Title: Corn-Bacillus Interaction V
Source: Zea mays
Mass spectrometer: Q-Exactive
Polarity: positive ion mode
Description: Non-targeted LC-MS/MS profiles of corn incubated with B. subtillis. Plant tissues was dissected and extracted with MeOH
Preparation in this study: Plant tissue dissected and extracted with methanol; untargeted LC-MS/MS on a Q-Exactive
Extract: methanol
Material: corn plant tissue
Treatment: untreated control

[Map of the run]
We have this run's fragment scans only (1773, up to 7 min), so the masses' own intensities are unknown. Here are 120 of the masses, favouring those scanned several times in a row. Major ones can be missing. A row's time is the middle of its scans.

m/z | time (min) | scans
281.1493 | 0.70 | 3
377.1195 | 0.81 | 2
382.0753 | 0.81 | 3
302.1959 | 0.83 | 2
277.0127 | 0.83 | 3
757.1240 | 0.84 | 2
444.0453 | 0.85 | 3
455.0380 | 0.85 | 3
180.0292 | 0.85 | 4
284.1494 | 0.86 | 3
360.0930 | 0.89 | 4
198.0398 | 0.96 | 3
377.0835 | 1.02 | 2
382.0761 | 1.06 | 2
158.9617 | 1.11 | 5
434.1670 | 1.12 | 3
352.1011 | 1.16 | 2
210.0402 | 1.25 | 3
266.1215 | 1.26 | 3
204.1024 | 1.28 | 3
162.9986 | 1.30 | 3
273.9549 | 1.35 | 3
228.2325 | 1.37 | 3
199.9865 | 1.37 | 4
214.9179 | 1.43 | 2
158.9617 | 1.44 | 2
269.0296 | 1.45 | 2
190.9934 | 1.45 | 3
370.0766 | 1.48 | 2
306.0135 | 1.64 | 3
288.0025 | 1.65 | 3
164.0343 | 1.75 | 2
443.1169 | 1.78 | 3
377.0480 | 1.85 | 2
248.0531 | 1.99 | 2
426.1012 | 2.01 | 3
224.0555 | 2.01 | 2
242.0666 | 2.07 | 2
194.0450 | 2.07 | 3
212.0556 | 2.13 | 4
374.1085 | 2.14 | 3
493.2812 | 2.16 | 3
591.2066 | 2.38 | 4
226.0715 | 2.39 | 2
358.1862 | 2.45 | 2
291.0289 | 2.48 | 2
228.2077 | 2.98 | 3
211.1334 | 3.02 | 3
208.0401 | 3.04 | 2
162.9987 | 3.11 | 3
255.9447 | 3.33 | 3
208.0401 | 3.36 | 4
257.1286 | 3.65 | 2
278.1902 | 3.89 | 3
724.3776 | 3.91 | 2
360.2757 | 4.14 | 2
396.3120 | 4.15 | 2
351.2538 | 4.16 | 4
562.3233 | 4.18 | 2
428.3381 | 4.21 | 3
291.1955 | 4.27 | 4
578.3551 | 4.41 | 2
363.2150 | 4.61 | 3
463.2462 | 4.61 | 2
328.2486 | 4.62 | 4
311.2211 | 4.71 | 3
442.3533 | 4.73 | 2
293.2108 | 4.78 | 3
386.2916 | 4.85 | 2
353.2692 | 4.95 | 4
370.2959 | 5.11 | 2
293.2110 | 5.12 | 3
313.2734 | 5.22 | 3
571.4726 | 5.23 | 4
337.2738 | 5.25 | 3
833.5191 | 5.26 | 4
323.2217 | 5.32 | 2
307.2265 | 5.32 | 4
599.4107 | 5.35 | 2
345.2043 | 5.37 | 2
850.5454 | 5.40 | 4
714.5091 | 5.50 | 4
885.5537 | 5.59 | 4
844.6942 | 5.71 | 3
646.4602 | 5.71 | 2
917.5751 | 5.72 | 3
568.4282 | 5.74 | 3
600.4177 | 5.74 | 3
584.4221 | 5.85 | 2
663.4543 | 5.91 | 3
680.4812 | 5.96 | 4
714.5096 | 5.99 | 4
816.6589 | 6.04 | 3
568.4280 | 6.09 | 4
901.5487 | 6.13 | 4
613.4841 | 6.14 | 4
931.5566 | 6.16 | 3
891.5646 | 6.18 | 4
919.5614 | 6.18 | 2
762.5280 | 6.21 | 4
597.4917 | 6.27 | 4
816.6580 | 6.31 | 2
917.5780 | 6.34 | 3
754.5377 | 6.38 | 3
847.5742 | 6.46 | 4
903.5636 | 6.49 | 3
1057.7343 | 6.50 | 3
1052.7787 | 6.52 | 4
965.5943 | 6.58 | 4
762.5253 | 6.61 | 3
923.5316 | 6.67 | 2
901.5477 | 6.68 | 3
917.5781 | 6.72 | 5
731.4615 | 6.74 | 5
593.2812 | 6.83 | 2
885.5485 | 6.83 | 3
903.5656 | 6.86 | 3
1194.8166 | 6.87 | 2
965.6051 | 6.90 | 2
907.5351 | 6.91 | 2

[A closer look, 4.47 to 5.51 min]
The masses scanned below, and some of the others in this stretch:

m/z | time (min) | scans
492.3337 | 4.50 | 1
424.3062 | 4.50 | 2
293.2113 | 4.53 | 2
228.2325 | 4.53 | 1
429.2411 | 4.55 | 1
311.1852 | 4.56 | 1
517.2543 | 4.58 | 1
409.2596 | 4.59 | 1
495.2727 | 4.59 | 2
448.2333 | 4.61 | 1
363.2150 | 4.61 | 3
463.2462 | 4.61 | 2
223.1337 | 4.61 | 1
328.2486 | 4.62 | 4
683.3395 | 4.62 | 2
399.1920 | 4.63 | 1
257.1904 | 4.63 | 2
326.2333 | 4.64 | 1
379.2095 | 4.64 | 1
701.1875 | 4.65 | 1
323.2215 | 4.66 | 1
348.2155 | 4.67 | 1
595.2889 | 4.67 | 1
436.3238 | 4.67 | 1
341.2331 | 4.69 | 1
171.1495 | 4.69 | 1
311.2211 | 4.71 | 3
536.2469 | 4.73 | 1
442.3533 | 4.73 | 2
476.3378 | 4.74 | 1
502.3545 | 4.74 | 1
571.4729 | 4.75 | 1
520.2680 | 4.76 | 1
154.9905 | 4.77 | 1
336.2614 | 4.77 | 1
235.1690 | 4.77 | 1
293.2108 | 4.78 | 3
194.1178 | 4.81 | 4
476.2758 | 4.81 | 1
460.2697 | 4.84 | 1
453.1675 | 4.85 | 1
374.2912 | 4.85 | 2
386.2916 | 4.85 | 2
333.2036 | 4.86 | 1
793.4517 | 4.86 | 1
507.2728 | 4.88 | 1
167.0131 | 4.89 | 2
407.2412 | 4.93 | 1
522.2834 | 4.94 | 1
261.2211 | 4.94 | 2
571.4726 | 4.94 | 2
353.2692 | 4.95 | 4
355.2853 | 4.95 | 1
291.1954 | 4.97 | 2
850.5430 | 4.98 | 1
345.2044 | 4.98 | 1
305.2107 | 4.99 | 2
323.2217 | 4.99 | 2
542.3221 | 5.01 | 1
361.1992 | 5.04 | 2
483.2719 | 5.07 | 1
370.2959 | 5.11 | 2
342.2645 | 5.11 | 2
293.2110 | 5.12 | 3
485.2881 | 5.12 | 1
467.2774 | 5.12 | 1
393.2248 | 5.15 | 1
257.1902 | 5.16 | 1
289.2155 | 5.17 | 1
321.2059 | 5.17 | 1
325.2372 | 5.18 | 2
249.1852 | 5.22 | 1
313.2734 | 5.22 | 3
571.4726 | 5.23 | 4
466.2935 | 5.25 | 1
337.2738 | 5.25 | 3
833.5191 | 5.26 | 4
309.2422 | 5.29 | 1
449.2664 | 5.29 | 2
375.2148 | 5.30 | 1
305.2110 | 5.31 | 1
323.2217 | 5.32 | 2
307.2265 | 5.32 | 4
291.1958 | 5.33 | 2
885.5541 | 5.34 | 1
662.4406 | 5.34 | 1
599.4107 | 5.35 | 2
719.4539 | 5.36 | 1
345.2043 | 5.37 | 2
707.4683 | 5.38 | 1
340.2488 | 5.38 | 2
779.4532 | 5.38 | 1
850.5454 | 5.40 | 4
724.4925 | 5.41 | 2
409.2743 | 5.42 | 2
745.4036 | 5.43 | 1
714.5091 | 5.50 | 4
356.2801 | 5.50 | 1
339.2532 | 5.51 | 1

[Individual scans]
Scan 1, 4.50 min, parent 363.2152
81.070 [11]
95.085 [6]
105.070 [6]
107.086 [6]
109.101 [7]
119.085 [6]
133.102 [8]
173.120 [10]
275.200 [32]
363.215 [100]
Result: Likely formula C19H32O5 ([M+Na]+, ion C19H32NaO5+). A better scan would help confirm this.
Peak formulas, by exact mass:
81.070 C6H9+
95.085 C7H11+
105.070 C8H9+
107.086 C8H11+
109.101 C8H13+
119.085 C9H11+
133.102 C10H13+
275.200 C18H27O2+
363.215 precursor

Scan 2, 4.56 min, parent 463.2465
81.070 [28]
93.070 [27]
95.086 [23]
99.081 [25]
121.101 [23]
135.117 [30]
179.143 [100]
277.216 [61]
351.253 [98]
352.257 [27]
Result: Small ions: 135.117 C10H15+, 121.101 C9H13+, 95.086 C7H11+, 93.070 C7H9+, 81.070 C6H9+.

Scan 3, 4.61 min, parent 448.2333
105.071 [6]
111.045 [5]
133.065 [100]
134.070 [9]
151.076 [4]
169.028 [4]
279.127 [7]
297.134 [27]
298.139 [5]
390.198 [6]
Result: Likely formula C24H30O7 ([M+NH4]+, ion C24H34NO7+). Likely class: Benzene and substituted derivatives.
Peak formulas, by exact mass:
111.045 C6H7O2+
133.065 C9H9O+
297.134 C15H21O6+

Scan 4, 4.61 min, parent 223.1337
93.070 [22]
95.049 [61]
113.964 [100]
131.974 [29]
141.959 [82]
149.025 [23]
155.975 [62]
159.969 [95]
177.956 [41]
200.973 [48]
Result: The ion is C13H19O3+. Possibly formed in the source. Much of the strong signal is not assigned to this ion.

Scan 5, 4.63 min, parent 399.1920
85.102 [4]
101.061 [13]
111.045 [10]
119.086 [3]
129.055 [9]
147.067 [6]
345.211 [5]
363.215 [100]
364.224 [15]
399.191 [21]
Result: Likely formula C19H33ClO5 ([M+Na]+, ion C19H33ClNaO5+).
Peak formulas, by exact mass:
85.102 C6H13+
111.045 C6H7O2+
129.055 C6H9O3+
363.215 C19H32NaO5+ (HCl lost)
399.191 precursor
Structure candidates for C19H33ClO5 [M+Na]+, most likely first:
O=C(O)CCCCCCC1C(O)CC(O)C1C(O)=CCCCCCCl 0.07
O=C(O)CCCCCCC1C(O)CC(O)C1C=CC(O)CCCCCl 0.04
something else 0.89

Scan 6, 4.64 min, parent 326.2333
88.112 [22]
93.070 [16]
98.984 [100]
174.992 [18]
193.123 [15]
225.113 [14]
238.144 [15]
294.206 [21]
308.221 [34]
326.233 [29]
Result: Likely formula C18H31NO4 ([M+H]+, ion C18H32NO4+).
Peak formulas, by exact mass:
88.112 C5H14N+
93.070 C7H9+
193.123 C12H17O2+
225.113 C12H17O4+
238.144 C13H20NO3+ (C5H12O lost)
294.206 C17H28NO3+ (CH4O lost)
308.221 C18H30NO3+ (H2O lost)
326.233 precursor

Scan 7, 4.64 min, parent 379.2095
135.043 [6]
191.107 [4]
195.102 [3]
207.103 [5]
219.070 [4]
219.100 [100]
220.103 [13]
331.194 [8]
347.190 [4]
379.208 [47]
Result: Best ion formula, uncertain: C19H32NaO6+. This ion alone may not settle the call.
Peak formulas, by exact mass:
135.043 C8H7O2+
207.103 C12H15O3+
219.100 C11H16NaO3+
379.208 precursor

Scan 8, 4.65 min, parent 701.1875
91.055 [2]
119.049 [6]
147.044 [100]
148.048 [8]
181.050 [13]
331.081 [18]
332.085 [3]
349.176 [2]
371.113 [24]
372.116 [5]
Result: Ranked ion formulas (unconfirmed): C29H37N2O16S+, score 0.16.

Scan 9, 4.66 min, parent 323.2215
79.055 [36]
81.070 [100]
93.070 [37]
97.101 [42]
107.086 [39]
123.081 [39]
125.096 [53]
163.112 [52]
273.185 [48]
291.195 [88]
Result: A weak lead: FA 18:4;O2 methyl ester, C19H30O4, [M+H]+.
Peak formulas, by exact mass:
79.055 C6H7+
81.070 C6H9+
93.070 C7H9+
97.101 C7H13+
107.086 C8H11+
123.081 C8H11O+
125.096 C8H13O+
163.112 C11H15O+
273.185 C18H25O2+
291.195 C18H27O3+ (CH4O lost)

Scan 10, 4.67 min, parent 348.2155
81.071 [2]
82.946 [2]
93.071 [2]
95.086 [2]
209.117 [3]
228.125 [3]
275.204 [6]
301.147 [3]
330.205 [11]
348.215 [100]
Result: Appears at about the same time as scan 6, and together they fit one molecule, C18H31NO4, as [M+H]+ there and [M+Na]+ here. So this ion is probably C18H31NNaO4+.

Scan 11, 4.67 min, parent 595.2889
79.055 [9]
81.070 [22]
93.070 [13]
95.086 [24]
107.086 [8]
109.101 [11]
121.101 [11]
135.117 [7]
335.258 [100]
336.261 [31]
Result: Likely the lipid LPI 18:3 (C27H47O12P, [M+H]+).
Peak formulas, by exact mass:
79.055 C6H7+
81.070 C6H9+
93.070 C7H9+
95.086 C7H11+
107.086 C8H11+
109.101 C8H13+
121.101 C9H13+
135.117 C10H15+
335.258 C21H35O3+

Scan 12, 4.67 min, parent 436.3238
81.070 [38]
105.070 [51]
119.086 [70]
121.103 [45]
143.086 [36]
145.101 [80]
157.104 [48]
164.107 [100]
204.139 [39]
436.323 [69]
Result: Small ions: 164.107 C10H14NO+, 145.101 C11H13+, 143.086 C11H11+, 119.086 C9H11+, 105.070 C8H9+, 81.070 C6H9+.

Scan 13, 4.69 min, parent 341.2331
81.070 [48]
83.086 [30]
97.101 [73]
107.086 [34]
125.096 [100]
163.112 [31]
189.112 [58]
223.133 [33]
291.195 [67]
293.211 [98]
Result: Appears at about the same time as scan 1, and together they fit one molecule, C19H32O5, as [M+Na]+ there and [M+H]+ here. A weak lead: FA 18:3;O3 methyl ester, C19H32O5, [M+H]+.
Peak formulas, by exact mass:
81.070 C6H9+
83.086 C6H11+
97.101 C7H13+
107.086 C8H11+
125.096 C8H13O+
163.112 C11H15O+
189.112 C9H17O4+
223.133 C13H19O3+
291.195 C18H27O3+
293.211 C18H29O3+ (CH4O2 lost)

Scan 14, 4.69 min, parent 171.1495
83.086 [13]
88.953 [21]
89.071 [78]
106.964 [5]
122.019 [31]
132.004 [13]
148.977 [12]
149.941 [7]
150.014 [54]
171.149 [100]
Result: Best ion formula, uncertain: C9H19N2O+. A better scan would help confirm this.

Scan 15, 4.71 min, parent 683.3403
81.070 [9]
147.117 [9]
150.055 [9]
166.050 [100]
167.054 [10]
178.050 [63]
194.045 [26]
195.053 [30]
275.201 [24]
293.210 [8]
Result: Small ions: 147.117 C11H15+, 81.070 C6H9+.

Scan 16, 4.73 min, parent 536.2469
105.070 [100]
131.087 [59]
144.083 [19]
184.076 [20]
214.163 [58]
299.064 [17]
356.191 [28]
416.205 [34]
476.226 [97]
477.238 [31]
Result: Neutral losses: C2H4O2 to 476.226. Small ions: 105.070 C8H9+.

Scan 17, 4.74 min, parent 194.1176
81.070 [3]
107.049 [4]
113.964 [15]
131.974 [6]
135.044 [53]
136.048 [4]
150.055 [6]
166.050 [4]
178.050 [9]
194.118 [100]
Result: Likely formula C11H15NO2 ([M+H]+, ion C11H16NO2+).
Peak formulas, by exact mass:
81.070 C6H9+
107.049 C7H7O+ (C4H9NO lost)
135.044 C8H7O2+ (C3H9N lost)
150.055 C8H8NO2+ (C3H8 lost)
194.118 precursor

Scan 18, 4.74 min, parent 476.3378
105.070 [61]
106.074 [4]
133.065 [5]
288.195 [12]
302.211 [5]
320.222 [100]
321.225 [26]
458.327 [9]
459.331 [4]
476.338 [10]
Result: Best ion formula, uncertain: C28H46NO5+. A better scan would help confirm this.
Peak formulas, by exact mass:
105.070 C8H9+
133.065 C9H9O+
288.195 C18H26NO2+
302.211 C19H28NO2+
320.222 C19H30NO3+
458.327 C28H44NO4+ (H2O lost)
476.338 precursor

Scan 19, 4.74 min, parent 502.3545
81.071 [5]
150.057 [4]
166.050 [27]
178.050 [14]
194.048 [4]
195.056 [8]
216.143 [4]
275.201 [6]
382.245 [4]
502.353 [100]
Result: Small ions: 81.071 C6H9+.

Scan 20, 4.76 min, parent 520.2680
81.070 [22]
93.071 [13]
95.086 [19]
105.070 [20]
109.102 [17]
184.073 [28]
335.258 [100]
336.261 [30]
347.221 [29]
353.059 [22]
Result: Likely formula C24H42NO9P ([M+H]+, ion C24H43NO9P+). Likely class: Glycerophospholipids.
Peak formulas, by exact mass:
81.070 C6H9+
93.071 C7H9+
95.086 C7H11+
105.070 C8H9+
184.073 C5H15NO4P+
335.258 C21H35O3+
347.221 C21H31O4+

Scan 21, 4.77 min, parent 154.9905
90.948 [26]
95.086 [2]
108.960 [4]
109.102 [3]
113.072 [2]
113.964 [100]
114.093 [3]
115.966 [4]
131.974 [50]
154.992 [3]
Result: Reads as inorganic or metal-containing ion.

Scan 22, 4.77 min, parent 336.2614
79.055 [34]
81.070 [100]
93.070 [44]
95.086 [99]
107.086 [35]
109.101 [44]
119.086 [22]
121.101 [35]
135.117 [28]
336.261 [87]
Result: Best ion formula, uncertain: C21H35O3+. The selected precursor is its M+1 isotope peak.

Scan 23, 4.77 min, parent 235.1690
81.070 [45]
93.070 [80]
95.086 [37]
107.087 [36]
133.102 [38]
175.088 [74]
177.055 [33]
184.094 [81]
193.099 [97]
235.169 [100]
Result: Likely formula C15H22O2 ([M+H]+, ion C15H23O2+). Much of the strong signal is not assigned to this ion.

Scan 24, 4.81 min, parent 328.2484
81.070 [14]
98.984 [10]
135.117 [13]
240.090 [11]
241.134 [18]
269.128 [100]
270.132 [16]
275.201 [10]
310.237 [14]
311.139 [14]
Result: Best ion formula, uncertain: C18H34NO4+. Much of the strong signal is not assigned to this ion.

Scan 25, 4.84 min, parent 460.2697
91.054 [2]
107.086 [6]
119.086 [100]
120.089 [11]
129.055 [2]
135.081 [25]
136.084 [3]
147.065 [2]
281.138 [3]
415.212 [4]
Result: Likely formula C26H34O6 ([M+NH4]+, ion C26H38NO6+). A better scan would help confirm this.
Peak formulas, by exact mass:
107.086 C8H11+
119.086 C9H11+
135.081 C9H11O+
415.212 C24H31O6+ (C2H7N lost)

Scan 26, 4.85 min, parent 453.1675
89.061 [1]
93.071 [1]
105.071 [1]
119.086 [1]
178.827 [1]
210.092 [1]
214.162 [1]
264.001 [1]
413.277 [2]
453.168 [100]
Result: Best ion formula, uncertain: C24H30KO6+. A better scan would help confirm this.

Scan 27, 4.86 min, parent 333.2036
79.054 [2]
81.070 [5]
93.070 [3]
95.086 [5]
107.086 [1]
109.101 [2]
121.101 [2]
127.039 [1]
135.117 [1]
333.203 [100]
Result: Best ion formula, uncertain: C18H30NaO4+.
Peak formulas, by exact mass:
79.054 C6H7+
81.070 C6H9+
93.070 C7H9+
95.086 C7H11+
107.086 C8H11+
109.101 C8H13+
121.101 C9H13+
127.039 C6H7O3+
135.117 C10H15+
333.203 precursor

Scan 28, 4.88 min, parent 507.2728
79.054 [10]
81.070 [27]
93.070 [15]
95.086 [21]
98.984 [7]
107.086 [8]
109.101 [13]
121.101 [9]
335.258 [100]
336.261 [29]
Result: Likely the lipid LPG 18:3 (C24H43O9P, [M+H]+).
Peak formulas, by exact mass:
79.054 C6H7+
81.070 C6H9+
93.070 C7H9+
95.086 C7H11+
98.984 H4O4P+
107.086 C8H11+
109.101 C8H13+
121.101 C9H13+
335.258 C21H35O3+

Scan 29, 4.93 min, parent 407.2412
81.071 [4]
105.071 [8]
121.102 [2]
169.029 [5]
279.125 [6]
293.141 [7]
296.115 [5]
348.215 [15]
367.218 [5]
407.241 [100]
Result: Best ion formula, uncertain: C21H36NaO6+. A better scan would help confirm this.

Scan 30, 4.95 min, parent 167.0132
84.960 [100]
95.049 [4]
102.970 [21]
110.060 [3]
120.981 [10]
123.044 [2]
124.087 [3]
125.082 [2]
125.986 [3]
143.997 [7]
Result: Reads as inorganic or metal-containing ion.

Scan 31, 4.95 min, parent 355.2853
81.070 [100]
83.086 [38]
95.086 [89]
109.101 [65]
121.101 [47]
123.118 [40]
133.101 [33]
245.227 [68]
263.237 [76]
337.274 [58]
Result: Likely formula C21H38O4 ([M+H]+, ion C21H39O4+).
Peak formulas, by exact mass:
81.070 C6H9+
83.086 C6H11+
95.086 C7H11+
109.101 C8H13+
121.101 C9H13+
133.101 C10H13+
245.227 C18H29+
263.237 C18H31O+ (C3H8O3 lost)
337.274 C21H37O3+ (H2O lost)

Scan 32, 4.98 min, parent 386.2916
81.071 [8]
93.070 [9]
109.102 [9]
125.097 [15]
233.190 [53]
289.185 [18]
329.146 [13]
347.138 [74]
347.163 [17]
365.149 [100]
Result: Best ion formula, uncertain: C21H40NO5+. A better scan would help confirm this. Much of the strong signal is not assigned to this ion.

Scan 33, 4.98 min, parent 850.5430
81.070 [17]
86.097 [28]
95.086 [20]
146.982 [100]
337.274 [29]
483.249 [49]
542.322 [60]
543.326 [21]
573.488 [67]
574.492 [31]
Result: Best ion formula, uncertain: C43H81NO13P+. This ion alone may not settle the call.
Peak formulas, by exact mass:
81.070 C6H9+
95.086 C7H11+
337.274 C21H37O3+
483.249 C24H37NO9+•
573.488 C37H65O4+

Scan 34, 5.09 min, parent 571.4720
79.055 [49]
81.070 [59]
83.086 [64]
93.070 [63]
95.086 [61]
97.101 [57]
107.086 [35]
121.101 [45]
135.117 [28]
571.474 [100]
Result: Best ion formula, uncertain: C37H63O4+.
Peak formulas, by exact mass:
79.055 C6H7+
81.070 C6H9+
83.086 C6H11+
93.070 C7H9+
95.086 C7H11+
97.101 C7H13+
107.086 C8H11+
121.101 C9H13+
135.117 C10H15+
571.474 precursor

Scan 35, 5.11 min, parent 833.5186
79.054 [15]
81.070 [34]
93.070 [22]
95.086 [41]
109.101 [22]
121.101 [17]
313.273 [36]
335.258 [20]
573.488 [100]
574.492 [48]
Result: A weak lead: PI 34:3, C43H77O13P, [M+H]+.
Peak formulas, by exact mass:
79.054 C6H7+
81.070 C6H9+
93.070 C7H9+
95.086 C7H11+
109.101 C8H13+
121.101 C9H13+
313.273 C19H37O3+
335.258 C21H35O3+
573.488 C37H65O4+

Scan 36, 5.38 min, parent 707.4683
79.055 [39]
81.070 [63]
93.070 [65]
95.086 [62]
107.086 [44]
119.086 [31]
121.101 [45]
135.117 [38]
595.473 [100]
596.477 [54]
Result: [M+H]+ of C40H67O8P; a weak lead is CCC=CCC=CCC=CCCCCCCCC(=O)OCC(COP(=O)(O)OC)OC(=O)CCCCCCCC=CCC=CCC=CCC or something close to it.
Peak formulas, by exact mass:
79.055 C6H7+
81.070 C6H9+
93.070 C7H9+
95.086 C7H11+
107.086 C8H11+
119.086 C9H11+
121.101 C9H13+
135.117 C10H15+
595.473 C39H63O4+

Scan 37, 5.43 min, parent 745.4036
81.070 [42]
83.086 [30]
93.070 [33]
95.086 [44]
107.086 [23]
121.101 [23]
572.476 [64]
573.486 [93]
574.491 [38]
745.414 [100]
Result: Small ions: 121.101 C9H13+, 107.086 C8H11+, 95.086 C7H11+, 93.070 C7H9+, 83.086 C6H11+, 81.070 C6H9+.

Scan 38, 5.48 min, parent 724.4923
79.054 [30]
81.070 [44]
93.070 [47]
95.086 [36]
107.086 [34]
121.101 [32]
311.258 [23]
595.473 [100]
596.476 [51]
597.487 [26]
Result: Appears at about the same time as scan 36, and the two masses fit one molecule, C40H67O8P, as [M+H]+ there and [M+NH4]+ here. That would make the ion C40H71NO8P+.
Peak formulas, by exact mass:
79.054 C6H7+
81.070 C6H9+
93.070 C7H9+
95.086 C7H11+
107.086 C8H11+
121.101 C9H13+
311.258 C19H35O3+
597.487 C39H65O4+

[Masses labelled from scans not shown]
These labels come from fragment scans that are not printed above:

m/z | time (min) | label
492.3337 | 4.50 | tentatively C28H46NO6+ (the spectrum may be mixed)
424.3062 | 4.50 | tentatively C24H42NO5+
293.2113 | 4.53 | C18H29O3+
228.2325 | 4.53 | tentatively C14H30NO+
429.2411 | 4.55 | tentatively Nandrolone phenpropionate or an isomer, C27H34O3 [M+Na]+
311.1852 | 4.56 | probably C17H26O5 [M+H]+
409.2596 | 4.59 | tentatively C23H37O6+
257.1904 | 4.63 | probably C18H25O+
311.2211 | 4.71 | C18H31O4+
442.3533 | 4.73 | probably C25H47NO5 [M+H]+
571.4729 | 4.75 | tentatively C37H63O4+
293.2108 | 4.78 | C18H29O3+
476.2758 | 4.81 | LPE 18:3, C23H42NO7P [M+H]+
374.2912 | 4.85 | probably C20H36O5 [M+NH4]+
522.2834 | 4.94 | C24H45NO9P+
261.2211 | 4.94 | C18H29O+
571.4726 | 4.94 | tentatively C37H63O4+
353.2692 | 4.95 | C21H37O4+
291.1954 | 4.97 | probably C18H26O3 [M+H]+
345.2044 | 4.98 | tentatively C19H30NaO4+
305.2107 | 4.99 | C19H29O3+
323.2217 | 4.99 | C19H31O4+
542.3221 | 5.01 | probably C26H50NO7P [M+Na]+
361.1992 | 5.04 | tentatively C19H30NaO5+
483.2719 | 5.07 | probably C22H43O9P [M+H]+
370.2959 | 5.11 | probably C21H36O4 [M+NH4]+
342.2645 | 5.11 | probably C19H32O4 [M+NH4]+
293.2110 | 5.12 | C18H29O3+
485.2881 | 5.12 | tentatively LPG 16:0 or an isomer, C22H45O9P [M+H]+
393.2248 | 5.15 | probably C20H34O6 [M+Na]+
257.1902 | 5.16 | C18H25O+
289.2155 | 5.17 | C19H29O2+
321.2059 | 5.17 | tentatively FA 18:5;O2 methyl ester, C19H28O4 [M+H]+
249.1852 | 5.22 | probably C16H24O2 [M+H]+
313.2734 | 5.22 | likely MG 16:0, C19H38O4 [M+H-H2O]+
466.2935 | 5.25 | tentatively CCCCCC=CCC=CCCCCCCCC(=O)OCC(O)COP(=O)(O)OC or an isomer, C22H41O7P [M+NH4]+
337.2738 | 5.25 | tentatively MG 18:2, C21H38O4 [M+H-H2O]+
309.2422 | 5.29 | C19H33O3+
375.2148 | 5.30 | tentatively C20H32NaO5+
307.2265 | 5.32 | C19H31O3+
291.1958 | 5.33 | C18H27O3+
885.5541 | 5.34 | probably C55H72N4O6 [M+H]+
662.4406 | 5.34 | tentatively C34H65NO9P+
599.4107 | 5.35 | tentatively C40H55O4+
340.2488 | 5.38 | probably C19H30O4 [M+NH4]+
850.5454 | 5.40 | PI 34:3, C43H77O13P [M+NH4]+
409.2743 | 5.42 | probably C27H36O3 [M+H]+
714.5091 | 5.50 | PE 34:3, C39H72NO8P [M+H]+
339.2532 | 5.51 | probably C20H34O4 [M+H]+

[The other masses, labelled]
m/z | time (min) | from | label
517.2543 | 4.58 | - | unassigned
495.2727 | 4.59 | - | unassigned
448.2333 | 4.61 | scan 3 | probably C24H30O7 [M+NH4]+
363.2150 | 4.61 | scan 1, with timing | probably [M+Na]+ of the molecule that gives 341.2331 (tentatively FA 18:3;O3 methyl ester)
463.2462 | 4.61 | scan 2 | unassigned
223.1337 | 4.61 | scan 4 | probably C13H19O3+ (the spectrum may be mixed)
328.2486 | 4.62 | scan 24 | tentatively C18H34NO4+ (the spectrum may be mixed)
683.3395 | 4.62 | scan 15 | unassigned
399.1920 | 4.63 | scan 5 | probably C19H33ClO5 [M+Na]+
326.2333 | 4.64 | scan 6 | probably C18H31NO4 [M+H]+
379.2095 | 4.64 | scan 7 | tentatively C19H32NaO6+
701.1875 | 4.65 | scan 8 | unassigned
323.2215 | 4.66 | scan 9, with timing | tentatively FA 18:4;O2 methyl ester, C19H30O4 [M+H]+, though it may just be [M+H-H2O]+ of the molecule that gives 341.2331 (tentatively FA 18:3;O3 methyl ester)
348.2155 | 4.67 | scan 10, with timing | probably [M+Na]+ of the molecule that gives 326.2333 (C18H31NO4)
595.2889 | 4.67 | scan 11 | likely LPI 18:3, C27H47O12P [M+H]+
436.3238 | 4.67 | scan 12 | unassigned
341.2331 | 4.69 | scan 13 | tentatively FA 18:3;O3 methyl ester, C19H32O5 [M+H]+
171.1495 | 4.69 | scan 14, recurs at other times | tentatively C9H19N2O+ (perhaps background, or a peak's tail)
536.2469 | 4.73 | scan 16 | unassigned
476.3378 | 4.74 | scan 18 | tentatively C28H46NO5+
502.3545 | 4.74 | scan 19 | unassigned
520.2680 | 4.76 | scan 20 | probably C24H42NO9P [M+H]+
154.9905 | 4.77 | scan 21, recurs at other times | probably an inorganic or metal-containing ion (perhaps background, or a peak's tail)
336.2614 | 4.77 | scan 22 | perhaps an isotope peak of C21H35O3+
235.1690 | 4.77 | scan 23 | probably C15H22O2 [M+H]+ (the spectrum may be mixed)
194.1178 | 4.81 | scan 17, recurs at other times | probably C11H15NO2 [M+H]+ (perhaps background, or a peak's tail)
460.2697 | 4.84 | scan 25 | probably C26H34O6 [M+NH4]+
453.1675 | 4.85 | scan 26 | tentatively C24H30KO6+
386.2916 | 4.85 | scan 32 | tentatively C21H40NO5+ (the spectrum may be mixed)
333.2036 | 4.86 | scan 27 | tentatively C18H30NaO4+
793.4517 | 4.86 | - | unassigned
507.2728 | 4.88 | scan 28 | likely LPG 18:3, C24H43O9P [M+H]+
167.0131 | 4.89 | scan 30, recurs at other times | probably an inorganic or metal-containing ion (perhaps background, or a peak's tail)
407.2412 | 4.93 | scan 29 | tentatively C21H36NaO6+
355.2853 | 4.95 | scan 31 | probably C21H38O4 [M+H]+
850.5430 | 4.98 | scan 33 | tentatively C43H81NO13P+
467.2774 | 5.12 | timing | probably [M+H-H2O]+ of the molecule that gives 485.2881 (tentatively LPG 16:0 or an isomer)
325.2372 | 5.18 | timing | probably [M+H]+ of the molecule that gives 342.2645 (C19H32O4)
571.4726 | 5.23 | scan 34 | tentatively C37H63O4+
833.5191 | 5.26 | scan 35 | tentatively PI 34:3, C43H77O13P [M+H]+
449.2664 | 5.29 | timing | probably [M+H]+ of the molecule that gives 466.2935 (tentatively CCCCCC=CCC=CCCCCCCCC(=O)OCC(O)COP(=O)(O)OC or an isomer)
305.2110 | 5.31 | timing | probably [M+H-H2O]+ of the molecule that gives 340.2488 (C19H30O4)
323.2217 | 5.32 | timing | probably [M+H]+ of the molecule that gives 340.2488 (C19H30O4)
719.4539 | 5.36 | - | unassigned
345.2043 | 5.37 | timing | probably [M+Na]+ of the molecule that gives 340.2488 (C19H30O4)
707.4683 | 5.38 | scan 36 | tentatively CCC=CCC=CCC=CCCCCCCCC(=O)OCC(COP(=O)(O)OC)OC(=O)CCCCCCCC=CCC=CCC=CCC or an isomer, C40H67O8P [M+H]+
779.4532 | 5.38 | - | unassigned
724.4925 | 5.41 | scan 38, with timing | probably [M+NH4]+ of the molecule that gives 707.4683 (C40H67O8P)
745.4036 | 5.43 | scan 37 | unassigned
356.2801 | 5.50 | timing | probably [M+NH4]+ of the molecule that gives 339.2532 (C20H34O4)

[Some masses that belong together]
- At 4.64 min, 2 masses probably come from one molecule, C18H31NO4: 326.2333 [M+H]+ and 348.2155 [M+Na]+.
- At 4.69 min, 2 masses probably come from one molecule, tentatively FA 18:3;O3 methyl ester (C19H32O5): 341.2331 [M+H]+ and 363.2150 [M+Na]+.
- At 5.11 min, 2 masses probably come from one molecule, C19H32O4: 342.2645 [M+NH4]+ and 325.2372 [M+H]+.
- At 5.12 min, 2 masses probably come from one molecule, tentatively LPG 16:0 or an isomer (C22H45O9P): 485.2881 [M+H]+ and 467.2774 [M+H-H2O]+.
- At 5.25 min, 2 masses probably come from one molecule, tentatively CCCCCC=CCC=CCCCCCCCC(=O)OCC(O)COP(=O)(O)OC or an isomer (C22H41O7P): 466.2935 [M+NH4]+ and 449.2664 [M+H]+.
- At 5.38 min, 2 masses probably come from one molecule, tentatively CCC=CCC=CCC=CCCCCCCCC(=O)OCC(COP(=O)(O)OC)OC(=O)CCCCCCCC=CCC=CCC=CCC or an isomer (C40H67O8P): 707.4683 [M+H]+ and 724.4925 [M+NH4]+.
- At 5.38 min, 4 masses probably come from one molecule, C19H30O4: 340.2488 [M+NH4]+, 323.2217 [M+H]+, 345.2043 [M+Na]+ and 305.2110 [M+H-H2O]+.
- At 5.51 min, 2 masses probably come from one molecule, C20H34O4: 339.2532 [M+H]+ and 356.2801 [M+NH4]+.